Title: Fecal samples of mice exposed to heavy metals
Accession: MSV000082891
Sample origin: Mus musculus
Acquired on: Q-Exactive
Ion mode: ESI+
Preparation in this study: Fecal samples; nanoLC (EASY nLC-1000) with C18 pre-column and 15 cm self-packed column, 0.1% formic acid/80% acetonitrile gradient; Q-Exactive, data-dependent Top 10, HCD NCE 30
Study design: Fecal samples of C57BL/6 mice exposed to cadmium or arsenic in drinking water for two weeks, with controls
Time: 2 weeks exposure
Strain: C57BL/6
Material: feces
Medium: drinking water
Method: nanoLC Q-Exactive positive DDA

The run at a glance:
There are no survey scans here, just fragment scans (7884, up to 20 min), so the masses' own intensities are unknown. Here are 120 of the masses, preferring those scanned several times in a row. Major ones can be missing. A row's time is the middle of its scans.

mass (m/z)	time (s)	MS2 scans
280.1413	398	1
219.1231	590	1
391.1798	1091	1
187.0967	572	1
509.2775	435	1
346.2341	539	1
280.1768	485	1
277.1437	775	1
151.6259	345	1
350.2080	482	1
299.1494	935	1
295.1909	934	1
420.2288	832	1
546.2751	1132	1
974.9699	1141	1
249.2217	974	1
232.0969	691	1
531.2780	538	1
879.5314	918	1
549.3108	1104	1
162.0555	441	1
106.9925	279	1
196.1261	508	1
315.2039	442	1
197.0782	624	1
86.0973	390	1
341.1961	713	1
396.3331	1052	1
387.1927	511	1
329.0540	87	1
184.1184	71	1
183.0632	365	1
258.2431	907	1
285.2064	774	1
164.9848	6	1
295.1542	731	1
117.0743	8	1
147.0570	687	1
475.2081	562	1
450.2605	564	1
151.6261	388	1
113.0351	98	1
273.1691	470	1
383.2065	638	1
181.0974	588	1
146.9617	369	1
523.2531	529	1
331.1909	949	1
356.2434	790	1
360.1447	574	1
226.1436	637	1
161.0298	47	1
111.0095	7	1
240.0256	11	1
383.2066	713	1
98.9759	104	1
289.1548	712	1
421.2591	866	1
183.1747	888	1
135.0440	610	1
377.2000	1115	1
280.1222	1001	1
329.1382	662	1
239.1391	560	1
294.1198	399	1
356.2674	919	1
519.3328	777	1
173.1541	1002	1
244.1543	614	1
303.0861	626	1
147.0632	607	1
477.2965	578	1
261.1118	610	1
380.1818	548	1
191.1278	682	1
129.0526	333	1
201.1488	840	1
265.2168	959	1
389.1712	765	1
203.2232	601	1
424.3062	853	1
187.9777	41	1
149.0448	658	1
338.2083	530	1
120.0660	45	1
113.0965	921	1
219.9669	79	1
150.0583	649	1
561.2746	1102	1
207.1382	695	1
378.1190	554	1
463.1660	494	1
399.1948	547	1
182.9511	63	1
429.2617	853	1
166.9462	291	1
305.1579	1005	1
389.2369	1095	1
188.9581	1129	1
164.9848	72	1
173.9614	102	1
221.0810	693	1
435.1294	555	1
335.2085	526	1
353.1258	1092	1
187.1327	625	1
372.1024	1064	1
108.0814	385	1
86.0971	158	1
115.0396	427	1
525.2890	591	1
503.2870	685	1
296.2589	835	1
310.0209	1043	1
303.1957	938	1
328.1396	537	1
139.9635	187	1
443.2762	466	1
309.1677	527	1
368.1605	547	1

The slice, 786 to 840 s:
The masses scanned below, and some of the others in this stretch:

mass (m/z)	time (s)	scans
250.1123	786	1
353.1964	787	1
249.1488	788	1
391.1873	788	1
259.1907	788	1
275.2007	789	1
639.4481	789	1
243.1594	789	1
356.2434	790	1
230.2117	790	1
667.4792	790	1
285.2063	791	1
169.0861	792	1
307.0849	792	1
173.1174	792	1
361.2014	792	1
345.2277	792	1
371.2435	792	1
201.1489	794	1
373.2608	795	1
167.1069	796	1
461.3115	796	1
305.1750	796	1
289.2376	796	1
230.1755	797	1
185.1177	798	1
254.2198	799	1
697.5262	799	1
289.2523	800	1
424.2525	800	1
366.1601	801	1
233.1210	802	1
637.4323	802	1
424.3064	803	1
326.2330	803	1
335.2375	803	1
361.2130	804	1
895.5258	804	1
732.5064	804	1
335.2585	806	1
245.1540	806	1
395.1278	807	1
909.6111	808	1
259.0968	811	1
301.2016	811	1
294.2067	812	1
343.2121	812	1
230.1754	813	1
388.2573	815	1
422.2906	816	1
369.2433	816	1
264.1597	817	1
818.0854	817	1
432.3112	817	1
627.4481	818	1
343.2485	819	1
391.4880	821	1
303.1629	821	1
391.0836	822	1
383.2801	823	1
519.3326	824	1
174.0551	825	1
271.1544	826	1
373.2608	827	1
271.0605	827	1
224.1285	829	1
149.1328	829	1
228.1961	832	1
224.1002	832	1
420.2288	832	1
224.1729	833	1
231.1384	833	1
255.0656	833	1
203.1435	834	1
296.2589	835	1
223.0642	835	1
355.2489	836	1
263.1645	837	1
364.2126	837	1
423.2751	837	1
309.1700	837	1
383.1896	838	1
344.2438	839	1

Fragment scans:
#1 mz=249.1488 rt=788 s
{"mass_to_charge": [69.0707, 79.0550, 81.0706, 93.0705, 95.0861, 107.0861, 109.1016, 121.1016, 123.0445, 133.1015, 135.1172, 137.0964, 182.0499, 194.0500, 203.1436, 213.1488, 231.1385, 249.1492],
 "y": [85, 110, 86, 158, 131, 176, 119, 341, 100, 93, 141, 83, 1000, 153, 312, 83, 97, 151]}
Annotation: The ion is C15H21O3+. Confidence 1.00.
Peaks: 69.0707 C5H9+; 79.0550 C6H7+; 81.0706 C6H9+; 93.0705 C7H9+; 95.0861 C7H11+; 107.0861 C8H11+; 109.1016 C8H13+; 121.1016 C9H13+; 123.0445 C7H7O2+; 133.1015 C10H13+; 135.1172 C10H15+; 137.0964 C9H13O+; 203.1436 C14H19O+; 231.1385 C15H19O2+; 249.1492 C15H21O3+ (precursor)

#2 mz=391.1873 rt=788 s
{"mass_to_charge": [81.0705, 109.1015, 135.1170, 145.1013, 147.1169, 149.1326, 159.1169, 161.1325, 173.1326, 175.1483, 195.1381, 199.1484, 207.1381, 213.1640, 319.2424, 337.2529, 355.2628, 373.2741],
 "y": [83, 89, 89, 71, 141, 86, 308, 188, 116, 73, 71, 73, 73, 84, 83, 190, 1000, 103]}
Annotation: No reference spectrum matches. No confident formula. Small ions: 173.1326 C13H17+, 161.1325 C12H17+, 159.1169 C12H15+, 149.1326 C11H17+, 147.1169 C11H15+, 145.1013 C11H13+, 135.1170 C10H15+, 109.1015 C8H13+, 81.0705 C6H9+.

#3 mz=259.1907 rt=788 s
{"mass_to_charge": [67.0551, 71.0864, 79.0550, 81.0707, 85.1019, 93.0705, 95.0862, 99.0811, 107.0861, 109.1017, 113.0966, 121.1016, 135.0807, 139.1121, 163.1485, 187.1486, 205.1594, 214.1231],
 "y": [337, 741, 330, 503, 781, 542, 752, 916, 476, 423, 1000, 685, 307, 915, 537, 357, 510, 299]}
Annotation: Tentatively the lipid FA 14:1;O2 (C14H26O4, [M+H]+). Confidence 0.51.
Peaks: 67.0551 C5H7+; 71.0864 C5H11+; 79.0550 C6H7+; 81.0707 C6H9+; 85.1019 C6H13+; 93.0705 C7H9+; 95.0862 C7H11+; 99.0811 C6H11O+; 107.0861 C8H11+; 109.1017 C8H13+; 113.0966 C7H13O+; 121.1016 C9H13+; 135.0807 C9H11O+; 139.1121 C9H15O+; 163.1485 C12H19+; 187.1486 C14H19+; 205.1594 C14H21O+

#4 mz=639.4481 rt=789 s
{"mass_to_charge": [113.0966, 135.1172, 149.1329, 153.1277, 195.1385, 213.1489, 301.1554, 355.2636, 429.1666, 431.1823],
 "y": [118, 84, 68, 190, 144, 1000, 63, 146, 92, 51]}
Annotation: Best ion formula, uncertain: C36H63O9+. This ion alone may not settle the call. Confidence 0.61.
Peaks: 113.0966 C7H13O+; 135.1172 C10H15+; 149.1329 C11H17+; 153.1277 C10H17O+; 195.1385 C12H19O2+; 213.1489 C12H21O3+

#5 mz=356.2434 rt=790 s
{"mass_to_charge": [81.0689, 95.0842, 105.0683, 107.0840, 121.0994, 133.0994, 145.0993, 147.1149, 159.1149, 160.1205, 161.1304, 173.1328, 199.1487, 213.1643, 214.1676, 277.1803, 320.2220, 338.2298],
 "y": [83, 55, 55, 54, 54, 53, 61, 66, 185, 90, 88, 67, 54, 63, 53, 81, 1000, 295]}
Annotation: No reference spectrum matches. Ranked ion formulas (unconfirmed): C19H34NO5+, score 0.68. The first would be C19H33NO5 as [M+H]+. If C19H34NO5+: fragment formulas: 320.2220 C19H30NO3+, 277.1803 C17H25O3+, 213.1643 C16H21+, 173.1328 C13H17+. Losses from the precursor: 2 H2O to 320.2220.

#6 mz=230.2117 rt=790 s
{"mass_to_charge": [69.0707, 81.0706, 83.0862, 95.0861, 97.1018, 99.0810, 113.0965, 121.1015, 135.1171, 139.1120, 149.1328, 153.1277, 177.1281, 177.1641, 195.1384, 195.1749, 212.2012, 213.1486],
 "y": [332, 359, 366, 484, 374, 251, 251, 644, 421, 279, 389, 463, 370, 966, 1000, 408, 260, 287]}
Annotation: The ion is C13H28NO2+. Confidence 1.00.
Peaks: 69.0707 C5H9+; 81.0706 C6H9+; 83.0862 C6H11+; 95.0861 C7H11+; 97.1018 C7H13+; 99.0810 C6H11O+; 113.0965 C7H13O+; 121.1015 C9H13+; 135.1171 C10H15+; 149.1328 C11H17+; 153.1277 C10H17O+; 177.1641 C13H21+; 195.1749 C13H23O+; 212.2012 C13H26NO+

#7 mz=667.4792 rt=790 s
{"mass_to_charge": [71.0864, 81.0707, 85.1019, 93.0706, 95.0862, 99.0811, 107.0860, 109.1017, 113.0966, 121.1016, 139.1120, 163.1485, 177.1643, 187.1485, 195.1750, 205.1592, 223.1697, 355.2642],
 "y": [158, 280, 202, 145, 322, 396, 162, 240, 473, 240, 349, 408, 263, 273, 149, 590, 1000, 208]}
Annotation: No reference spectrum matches. Ranked ion formulas (unconfirmed): C38H67O9+, score 0.81. The first would be C38H66O9 as [M+H]+. If C38H67O9+: fragments: 355.2642 C24H35O2+, 223.1697 C14H23O2+, 205.1592 C14H21O+, 195.1750 C13H23O+, 187.1485 C14H19+, 177.1643 C13H21+, 163.1485 C12H19+, 139.1120 C9H15O+, 121.1016 C9H13+, 113.0966 C7H13O+, 109.1017 C8H13+, 107.0860 C8H11+, 99.0811 C6H11O+, 95.0862 C7H11+, 93.0706 C7H9+, 85.1019 C6H13+, 81.0707 C6H9+, 71.0864 C5H11+.

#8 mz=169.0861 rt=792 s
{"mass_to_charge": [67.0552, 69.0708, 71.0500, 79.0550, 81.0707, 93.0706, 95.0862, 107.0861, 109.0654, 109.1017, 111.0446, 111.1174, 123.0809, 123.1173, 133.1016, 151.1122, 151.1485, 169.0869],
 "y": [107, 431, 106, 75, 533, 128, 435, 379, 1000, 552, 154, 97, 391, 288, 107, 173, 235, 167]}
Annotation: The ion is C9H13O3+. This scan alone may not settle the call. Confidence 0.97.
Peaks: 67.0552 C5H7+; 69.0708 C5H9+; 71.0500 C4H7O+; 79.0550 C6H7+; 81.0707 C6H9+; 93.0706 C7H9+; 95.0862 C7H11+; 107.0861 C8H11+; 109.0654 C7H9O+; 111.0446 C6H7O2+; 123.0809 C8H11O+; 169.0869 C9H13O3+ (precursor)

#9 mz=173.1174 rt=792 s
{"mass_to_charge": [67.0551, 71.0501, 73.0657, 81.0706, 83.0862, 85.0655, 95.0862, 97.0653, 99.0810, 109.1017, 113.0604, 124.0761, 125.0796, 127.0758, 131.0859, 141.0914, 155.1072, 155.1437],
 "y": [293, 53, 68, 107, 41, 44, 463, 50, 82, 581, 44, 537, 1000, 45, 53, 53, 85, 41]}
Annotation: Likely formula C9H16O3 ([M+H]+, ion C9H17O3+).

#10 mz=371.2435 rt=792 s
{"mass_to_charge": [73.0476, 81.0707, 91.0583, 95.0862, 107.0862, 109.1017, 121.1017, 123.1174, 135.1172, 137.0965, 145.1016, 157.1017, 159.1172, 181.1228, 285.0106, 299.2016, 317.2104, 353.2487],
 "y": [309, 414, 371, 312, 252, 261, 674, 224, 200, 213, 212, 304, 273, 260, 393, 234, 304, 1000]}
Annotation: Best ion formula, uncertain: C20H35O6+. Confidence 0.59.
Peaks: 81.0707 C6H9+; 95.0862 C7H11+; 107.0862 C8H11+; 109.1017 C8H13+; 121.1017 C9H13+; 123.1174 C9H15+; 135.1172 C10H15+; 137.0965 C9H13O+; 145.1016 C11H13+; 157.1017 C12H13+; 159.1172 C12H15+; 181.1228 C11H17O2+; 299.2016 C20H27O2+

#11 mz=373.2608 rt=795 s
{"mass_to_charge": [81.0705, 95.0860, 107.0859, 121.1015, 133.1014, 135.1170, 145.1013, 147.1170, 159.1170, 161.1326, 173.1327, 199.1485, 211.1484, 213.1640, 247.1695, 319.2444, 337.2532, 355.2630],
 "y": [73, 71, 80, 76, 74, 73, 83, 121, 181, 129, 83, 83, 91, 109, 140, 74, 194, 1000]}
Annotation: Best ion formula, uncertain: C20H37O6+. This scan alone may not settle the call. Some main peaks are unassigned, so the spectrum may be mixed.

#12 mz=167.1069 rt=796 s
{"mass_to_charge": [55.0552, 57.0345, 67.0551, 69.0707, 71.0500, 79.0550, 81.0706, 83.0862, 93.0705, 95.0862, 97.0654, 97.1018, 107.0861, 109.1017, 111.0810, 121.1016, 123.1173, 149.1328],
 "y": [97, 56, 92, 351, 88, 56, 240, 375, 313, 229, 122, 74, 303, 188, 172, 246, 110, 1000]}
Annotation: The ion is C10H15O2+. Confidence 0.99.
Peaks: 55.0552 C4H7+; 57.0345 C3H5O+; 67.0551 C5H7+; 69.0707 C5H9+; 71.0500 C4H7O+; 79.0550 C6H7+; 81.0706 C6H9+; 83.0862 C6H11+; 93.0705 C7H9+; 95.0862 C7H11+; 97.0654 C6H9O+; 97.1018 C7H13+; 107.0861 C8H11+; 109.1017 C8H13+; 111.0810 C7H11O+; 121.1016 C9H13+; 123.1173 C9H15+

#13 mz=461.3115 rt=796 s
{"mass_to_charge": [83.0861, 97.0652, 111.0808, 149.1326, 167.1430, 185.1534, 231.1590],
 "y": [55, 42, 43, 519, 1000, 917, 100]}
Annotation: Best ion formula, uncertain: C24H45O8+. Confidence 0.81.
Peaks: 83.0861 C6H11+; 97.0652 C6H9O+; 111.0808 C7H11O+; 149.1326 C11H17+; 167.1430 C11H19O+; 231.1590 C12H23O4+

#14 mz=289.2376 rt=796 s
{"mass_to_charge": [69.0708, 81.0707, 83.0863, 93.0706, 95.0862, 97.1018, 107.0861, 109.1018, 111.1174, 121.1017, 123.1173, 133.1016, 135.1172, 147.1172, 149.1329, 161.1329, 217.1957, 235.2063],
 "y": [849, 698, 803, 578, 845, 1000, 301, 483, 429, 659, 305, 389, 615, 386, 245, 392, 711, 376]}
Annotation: Likely formula C16H32O4 ([M+H]+, ion C16H33O4+). Confidence 1.00. Class: Fatty Acyls.
Peaks: 69.0708 C5H9+; 81.0707 C6H9+; 83.0863 C6H11+; 93.0706 C7H9+; 95.0862 C7H11+; 97.1018 C7H13+; 107.0861 C8H11+; 109.1018 C8H13+; 111.1174 C8H15+; 121.1017 C9H13+; 123.1173 C9H15+; 133.1016 C10H13+; 135.1172 C10H15+; 147.1172 C11H15+; 149.1329 C11H17+; 217.1957 C16H25+; 235.2063 C16H27O+
Possible structures for C16H32O4 [M+H]+ (probability): 0.13 10,16-dihydroxyhexadecanoic acid, O=C(O)CCCCCCCCC(O)CCCCCCO; 0.05 9,16-dihydroxy-palmitic acid, O=C(O)CCCCCCCC(O)CCCCCCCO; 0.03 11,16-dihydroxyhexadecanoic acid, O=C(O)CCCCCCCCCC(O)CCCCCO; 0.79 not listed

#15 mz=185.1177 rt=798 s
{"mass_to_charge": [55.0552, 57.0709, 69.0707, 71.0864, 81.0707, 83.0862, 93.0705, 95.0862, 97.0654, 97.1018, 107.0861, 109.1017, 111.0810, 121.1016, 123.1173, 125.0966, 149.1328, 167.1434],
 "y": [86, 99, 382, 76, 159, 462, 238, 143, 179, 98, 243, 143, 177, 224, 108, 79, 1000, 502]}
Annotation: Likely formula C10H16O3 ([M+H]+, ion C10H17O3+). Confidence 0.88.
Peaks: 55.0552 C4H7+; 57.0709 C4H9+; 69.0707 C5H9+; 71.0864 C5H11+; 81.0707 C6H9+; 83.0862 C6H11+; 93.0705 C7H9+; 95.0862 C7H11+; 97.0654 C6H9O+; 97.1018 C7H13+; 107.0861 C8H11+; 109.1017 C8H13+; 111.0810 C7H11O+; 121.1016 C9H13+; 123.1173 C9H15+; 125.0966 C8H13O+

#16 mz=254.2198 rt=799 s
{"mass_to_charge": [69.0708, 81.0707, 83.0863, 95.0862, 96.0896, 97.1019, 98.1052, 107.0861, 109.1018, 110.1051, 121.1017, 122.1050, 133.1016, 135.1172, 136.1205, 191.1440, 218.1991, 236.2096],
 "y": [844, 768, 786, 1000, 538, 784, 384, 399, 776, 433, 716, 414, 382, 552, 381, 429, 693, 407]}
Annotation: Best ion formula, uncertain: C16H29O2+. The selected precursor is its M+1 isotope peak. Confidence 0.88.

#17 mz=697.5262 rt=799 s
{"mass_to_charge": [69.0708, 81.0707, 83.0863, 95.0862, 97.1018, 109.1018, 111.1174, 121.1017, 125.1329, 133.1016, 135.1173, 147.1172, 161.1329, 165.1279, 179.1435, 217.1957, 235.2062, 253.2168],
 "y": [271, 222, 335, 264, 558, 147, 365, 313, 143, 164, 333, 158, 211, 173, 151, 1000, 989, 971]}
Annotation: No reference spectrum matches. Ranked ion formulas (unconfirmed): C40H73O9+, score 0.85. The first would be C40H72O9 as [M+H]+. If C40H73O9+: fragments: 253.2168 C16H29O2+, 235.2062 C16H27O+, 217.1957 C16H25+, 179.1435 C12H19O+, 165.1279 C11H17O+, 161.1329 C12H17+, 147.1172 C11H15+, 135.1173 C10H15+, 133.1016 C10H13+, 125.1329 C9H17+, 121.1017 C9H13+, 111.1174 C8H15+, 109.1018 C8H13+, 97.1018 C7H13+, 95.0862 C7H11+, 83.0863 C6H11+, 81.0707 C6H9+, 69.0708 C5H9+.

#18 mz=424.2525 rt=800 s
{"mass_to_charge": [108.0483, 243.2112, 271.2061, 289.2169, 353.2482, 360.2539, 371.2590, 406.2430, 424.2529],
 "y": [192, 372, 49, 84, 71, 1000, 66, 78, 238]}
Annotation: Likely formula C23H37NO4S ([M+H]+, ion C23H38NO4S+). Confidence 0.73.
Peaks: 108.0483 C3H10NOS+; 243.2112 C18H27+; 271.2061 C19H27O+; 289.2169 C19H29O2+; 360.2539 C22H34NO3+; 406.2430 C23H36NO3S+; 424.2529 C23H38NO4S+ (precursor)

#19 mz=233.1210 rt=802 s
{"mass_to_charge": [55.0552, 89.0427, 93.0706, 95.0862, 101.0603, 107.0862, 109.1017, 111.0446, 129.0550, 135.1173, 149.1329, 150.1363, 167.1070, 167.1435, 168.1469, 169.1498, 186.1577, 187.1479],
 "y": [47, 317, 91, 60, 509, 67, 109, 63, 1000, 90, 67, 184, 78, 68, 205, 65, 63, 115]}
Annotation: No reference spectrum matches. Ranked ion formulas (unconfirmed): C11H21O3S+, score 0.46. Small ions: 109.1017 C8H13+, 101.0603 C5H9O2+, 95.0862 C7H11+.

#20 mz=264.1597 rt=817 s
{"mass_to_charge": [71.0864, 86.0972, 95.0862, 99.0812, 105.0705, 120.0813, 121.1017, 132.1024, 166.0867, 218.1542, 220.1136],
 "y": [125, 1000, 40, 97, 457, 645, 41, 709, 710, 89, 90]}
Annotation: Likely formula C15H21NO3 ([M+H]+, ion C15H22NO3+). Confidence 0.96.
Peaks: 71.0864 C5H11+; 86.0972 C5H12N+; 95.0862 C7H11+; 99.0812 C6H11O+; 105.0705 C8H9+; 120.0813 C8H10N+; 121.1017 C9H13+; 132.1024 C6H14NO2+; 166.0867 C9H12NO2+; 218.1542 C14H20NO+

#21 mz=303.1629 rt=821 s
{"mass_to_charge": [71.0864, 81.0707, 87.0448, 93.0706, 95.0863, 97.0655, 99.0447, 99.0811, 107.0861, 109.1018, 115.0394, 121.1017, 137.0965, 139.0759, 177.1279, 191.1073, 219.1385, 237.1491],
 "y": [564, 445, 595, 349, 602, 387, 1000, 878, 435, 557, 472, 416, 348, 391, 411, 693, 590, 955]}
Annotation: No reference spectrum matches. Ranked ion formulas (unconfirmed): C15H27O4S+, score 0.86. The first would be C15H26O4S as [M+H]+. If C15H27O4S+: assigned product ions: 237.1491 C14H21O3+, 219.1385 C14H19O2+, 191.1073 C12H15O2+, 177.1279 C12H17O+, 139.0759 C8H11O2+, 137.0965 C9H13O+, 121.1017 C9H13+, 115.0394 C5H7O3+, 109.1018 C8H13+, 107.0861 C8H11+, 99.0811 C6H11O+, 99.0447 C5H7O2+, 97.0655 C6H9O+, 95.0863 C7H11+, 93.0706 C7H9+, 87.0448 C4H7O2+, 81.0707 C6H9+, 71.0864 C5H11+.

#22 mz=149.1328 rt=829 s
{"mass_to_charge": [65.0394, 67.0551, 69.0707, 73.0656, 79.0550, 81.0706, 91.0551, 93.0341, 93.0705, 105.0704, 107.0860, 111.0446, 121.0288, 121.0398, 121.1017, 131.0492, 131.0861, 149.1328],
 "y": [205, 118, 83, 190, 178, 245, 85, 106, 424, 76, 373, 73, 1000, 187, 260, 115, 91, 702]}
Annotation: The ion is C11H17+. Confidence 1.00.
Peaks: 65.0394 C5H5+; 67.0551 C5H7+; 69.0707 C5H9+; 79.0550 C6H7+; 81.0706 C6H9+; 91.0551 C7H7+; 93.0705 C7H9+; 105.0704 C8H9+; 107.0860 C8H11+; 121.1017 C9H13+; 149.1328 C11H17+ (precursor)

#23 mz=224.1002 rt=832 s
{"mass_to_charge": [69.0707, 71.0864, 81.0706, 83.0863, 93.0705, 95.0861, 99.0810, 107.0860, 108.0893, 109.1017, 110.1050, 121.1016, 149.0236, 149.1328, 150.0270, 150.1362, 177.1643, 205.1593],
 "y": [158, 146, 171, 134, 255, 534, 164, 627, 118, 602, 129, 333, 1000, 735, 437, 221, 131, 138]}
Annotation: Likely formula C12H14O4 ([M+H]+, ion C12H15O4+). The selected precursor is its M+1 isotope peak. Confidence 0.92.

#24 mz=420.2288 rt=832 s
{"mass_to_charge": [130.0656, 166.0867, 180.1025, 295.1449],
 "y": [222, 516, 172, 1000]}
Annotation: Best ion formula, uncertain: C25H30N3O3+. Confidence 0.61.
Peaks: 130.0656 C9H8N+; 166.0867 C9H12NO2+; 180.1025 C10H14NO2+; 295.1449 C18H19N2O2+

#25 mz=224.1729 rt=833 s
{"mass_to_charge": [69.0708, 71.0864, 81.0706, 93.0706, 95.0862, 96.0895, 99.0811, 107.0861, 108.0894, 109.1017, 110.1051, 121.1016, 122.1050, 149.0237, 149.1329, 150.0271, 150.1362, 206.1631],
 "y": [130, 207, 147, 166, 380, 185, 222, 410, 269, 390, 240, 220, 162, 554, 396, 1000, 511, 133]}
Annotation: The ion is C14H23O2+. The selected precursor is its M+1 isotope peak.

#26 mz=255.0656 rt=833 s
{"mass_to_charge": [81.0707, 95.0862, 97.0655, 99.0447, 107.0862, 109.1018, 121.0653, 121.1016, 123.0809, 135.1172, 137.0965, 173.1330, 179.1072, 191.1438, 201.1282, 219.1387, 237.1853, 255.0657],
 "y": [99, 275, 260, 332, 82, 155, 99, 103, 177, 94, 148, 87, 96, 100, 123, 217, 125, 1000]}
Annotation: The ion is C15H11O4+. This ion alone may not settle the call.

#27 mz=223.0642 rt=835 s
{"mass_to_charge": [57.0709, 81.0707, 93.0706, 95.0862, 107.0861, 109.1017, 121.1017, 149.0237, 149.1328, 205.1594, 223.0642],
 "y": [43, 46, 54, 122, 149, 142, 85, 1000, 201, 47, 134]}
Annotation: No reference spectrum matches. No confident formula. Small ions: 107.0861 C8H11+, 95.0862 C7H11+, 93.0706 C7H9+.

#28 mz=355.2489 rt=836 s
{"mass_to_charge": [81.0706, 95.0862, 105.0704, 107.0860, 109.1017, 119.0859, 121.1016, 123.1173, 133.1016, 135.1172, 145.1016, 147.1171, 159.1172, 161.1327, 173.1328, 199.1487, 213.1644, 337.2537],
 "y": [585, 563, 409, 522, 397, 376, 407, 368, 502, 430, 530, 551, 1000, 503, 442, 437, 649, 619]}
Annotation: Likely formula C20H34O5 ([M+H]+, ion C20H35O5+). This scan alone may not settle the call. Confidence 0.71.
Peaks: 81.0706 C6H9+; 95.0862 C7H11+; 105.0704 C8H9+; 107.0860 C8H11+; 109.1017 C8H13+; 119.0859 C9H11+; 121.1016 C9H13+; 123.1173 C9H15+; 133.1016 C10H13+; 135.1172 C10H15+; 145.1016 C11H13+; 147.1171 C11H15+; 159.1172 C12H15+; 161.1327 C12H17+; 173.1328 C13H17+

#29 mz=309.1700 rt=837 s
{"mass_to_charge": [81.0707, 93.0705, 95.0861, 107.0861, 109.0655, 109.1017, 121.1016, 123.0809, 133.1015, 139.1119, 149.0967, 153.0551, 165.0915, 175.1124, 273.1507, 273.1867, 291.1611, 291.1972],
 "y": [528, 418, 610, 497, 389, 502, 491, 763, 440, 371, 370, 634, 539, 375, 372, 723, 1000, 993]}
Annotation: Best ion formula, uncertain: C17H25O5+. Confidence 0.81.
Peaks: 81.0707 C6H9+; 93.0705 C7H9+; 95.0861 C7H11+; 107.0861 C8H11+; 109.0655 C7H9O+; 109.1017 C8H13+; 121.1016 C9H13+; 123.0809 C8H11O+; 133.1015 C10H13+; 139.1119 C9H15O+; 149.0967 C10H13O+; 153.0551 C8H9O3+; 165.0915 C10H13O2+; 175.1124 C12H15O+; 273.1507 C17H21O3+; 291.1611 C17H23O4+

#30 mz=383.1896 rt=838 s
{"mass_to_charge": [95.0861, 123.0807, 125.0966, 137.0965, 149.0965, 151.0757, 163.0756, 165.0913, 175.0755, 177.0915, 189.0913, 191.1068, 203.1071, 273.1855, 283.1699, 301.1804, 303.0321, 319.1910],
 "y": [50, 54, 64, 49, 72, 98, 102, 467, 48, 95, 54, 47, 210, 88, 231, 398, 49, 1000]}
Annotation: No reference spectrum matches. Ranked ion formulas (unconfirmed): C20H31O5S+, score 0.78. If C20H31O5S+: fragment formulas: 319.1910 C19H27O4+, 301.1804 C19H25O3+, 283.1699 C19H23O2+, 273.1855 C18H25O2+, 203.1071 C13H15O2+, 191.1068 C12H15O2+, 189.0913 C12H13O2+, 177.0915 C11H13O2+, 175.0755 C11H11O2+, 165.0913 C10H13O2+, 163.0756 C10H11O2+, 151.0757 C9H11O2+, 149.0965 C10H13O+, 137.0965 C9H13O+, 125.0966 C8H13O+, 123.0807 C8H11O+, 95.0861 C7H11+.

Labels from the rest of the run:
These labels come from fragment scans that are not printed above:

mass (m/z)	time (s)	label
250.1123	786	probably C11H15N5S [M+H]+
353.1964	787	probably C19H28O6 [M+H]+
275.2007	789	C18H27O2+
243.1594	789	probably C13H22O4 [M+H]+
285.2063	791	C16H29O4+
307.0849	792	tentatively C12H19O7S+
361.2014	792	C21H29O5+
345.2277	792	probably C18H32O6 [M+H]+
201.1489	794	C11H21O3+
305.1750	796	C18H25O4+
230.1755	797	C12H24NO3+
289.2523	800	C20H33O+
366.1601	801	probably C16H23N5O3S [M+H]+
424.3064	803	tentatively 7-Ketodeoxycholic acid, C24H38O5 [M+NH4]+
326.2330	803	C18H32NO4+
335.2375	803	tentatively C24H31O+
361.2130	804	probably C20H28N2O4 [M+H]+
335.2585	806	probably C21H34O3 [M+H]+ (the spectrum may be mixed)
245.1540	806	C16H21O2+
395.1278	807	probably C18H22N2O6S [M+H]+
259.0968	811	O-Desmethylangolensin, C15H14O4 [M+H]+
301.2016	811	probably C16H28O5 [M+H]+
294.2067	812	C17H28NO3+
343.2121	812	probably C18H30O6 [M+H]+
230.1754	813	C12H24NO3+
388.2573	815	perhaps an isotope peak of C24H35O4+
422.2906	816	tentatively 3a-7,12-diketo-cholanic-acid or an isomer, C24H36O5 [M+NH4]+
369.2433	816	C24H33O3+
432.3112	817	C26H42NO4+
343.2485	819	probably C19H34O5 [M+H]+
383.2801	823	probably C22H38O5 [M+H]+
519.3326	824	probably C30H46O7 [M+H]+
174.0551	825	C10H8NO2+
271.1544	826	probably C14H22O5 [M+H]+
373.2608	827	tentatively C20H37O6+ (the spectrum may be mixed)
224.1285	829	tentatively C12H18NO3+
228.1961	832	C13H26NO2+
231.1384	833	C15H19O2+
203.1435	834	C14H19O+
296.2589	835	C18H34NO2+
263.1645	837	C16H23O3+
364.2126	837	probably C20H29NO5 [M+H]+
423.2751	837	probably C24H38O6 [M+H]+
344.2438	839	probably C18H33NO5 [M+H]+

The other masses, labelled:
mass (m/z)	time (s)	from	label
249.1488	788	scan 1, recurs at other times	C15H21O3+ (perhaps background, or a peak's tail)
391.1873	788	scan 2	not assigned
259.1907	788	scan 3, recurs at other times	tentatively FA 14:1;O2, C14H26O4 [M+H]+ (perhaps background, or a peak's tail)
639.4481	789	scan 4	tentatively C36H63O9+
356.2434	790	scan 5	not assigned
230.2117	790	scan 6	C13H28NO2+
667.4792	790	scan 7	not assigned
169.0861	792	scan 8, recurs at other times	probably C9H13O3+ (perhaps background, or a peak's tail)
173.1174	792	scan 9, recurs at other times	probably C9H16O3 [M+H]+ (perhaps background, or a peak's tail)
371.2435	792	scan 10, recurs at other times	tentatively C20H35O6+ (perhaps background, or a peak's tail)
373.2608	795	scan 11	tentatively C20H37O6+ (the spectrum may be mixed)
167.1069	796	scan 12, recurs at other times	C10H15O2+ (perhaps background, or a peak's tail)
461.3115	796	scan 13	tentatively C24H45O8+
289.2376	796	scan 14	probably C16H32O4 [M+H]+
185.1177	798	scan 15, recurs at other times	probably C10H16O3 [M+H]+ (perhaps background, or a peak's tail)
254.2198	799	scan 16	perhaps an isotope peak of C16H29O2+
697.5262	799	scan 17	not assigned
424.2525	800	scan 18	probably C23H37NO4S [M+H]+
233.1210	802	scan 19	not assigned
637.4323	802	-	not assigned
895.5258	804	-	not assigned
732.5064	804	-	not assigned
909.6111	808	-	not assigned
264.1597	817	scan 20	probably C15H21NO3 [M+H]+
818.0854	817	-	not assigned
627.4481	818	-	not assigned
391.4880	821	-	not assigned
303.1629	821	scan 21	not assigned
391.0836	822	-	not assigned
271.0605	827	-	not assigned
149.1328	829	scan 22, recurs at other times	C11H17+ (perhaps background, or a peak's tail)
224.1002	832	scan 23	perhaps an isotope peak of C12H15O4+
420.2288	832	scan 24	tentatively C25H30N3O3+
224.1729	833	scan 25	perhaps an isotope peak of C14H23O2+
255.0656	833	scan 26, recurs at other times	probably C15H11O4+ (perhaps background, or a peak's tail)
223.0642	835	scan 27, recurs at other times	not assigned (perhaps background, or a peak's tail)
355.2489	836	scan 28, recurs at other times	probably C20H34O5 [M+H]+ (perhaps background, or a peak's tail)
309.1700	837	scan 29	tentatively C17H25O5+
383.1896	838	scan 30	not assigned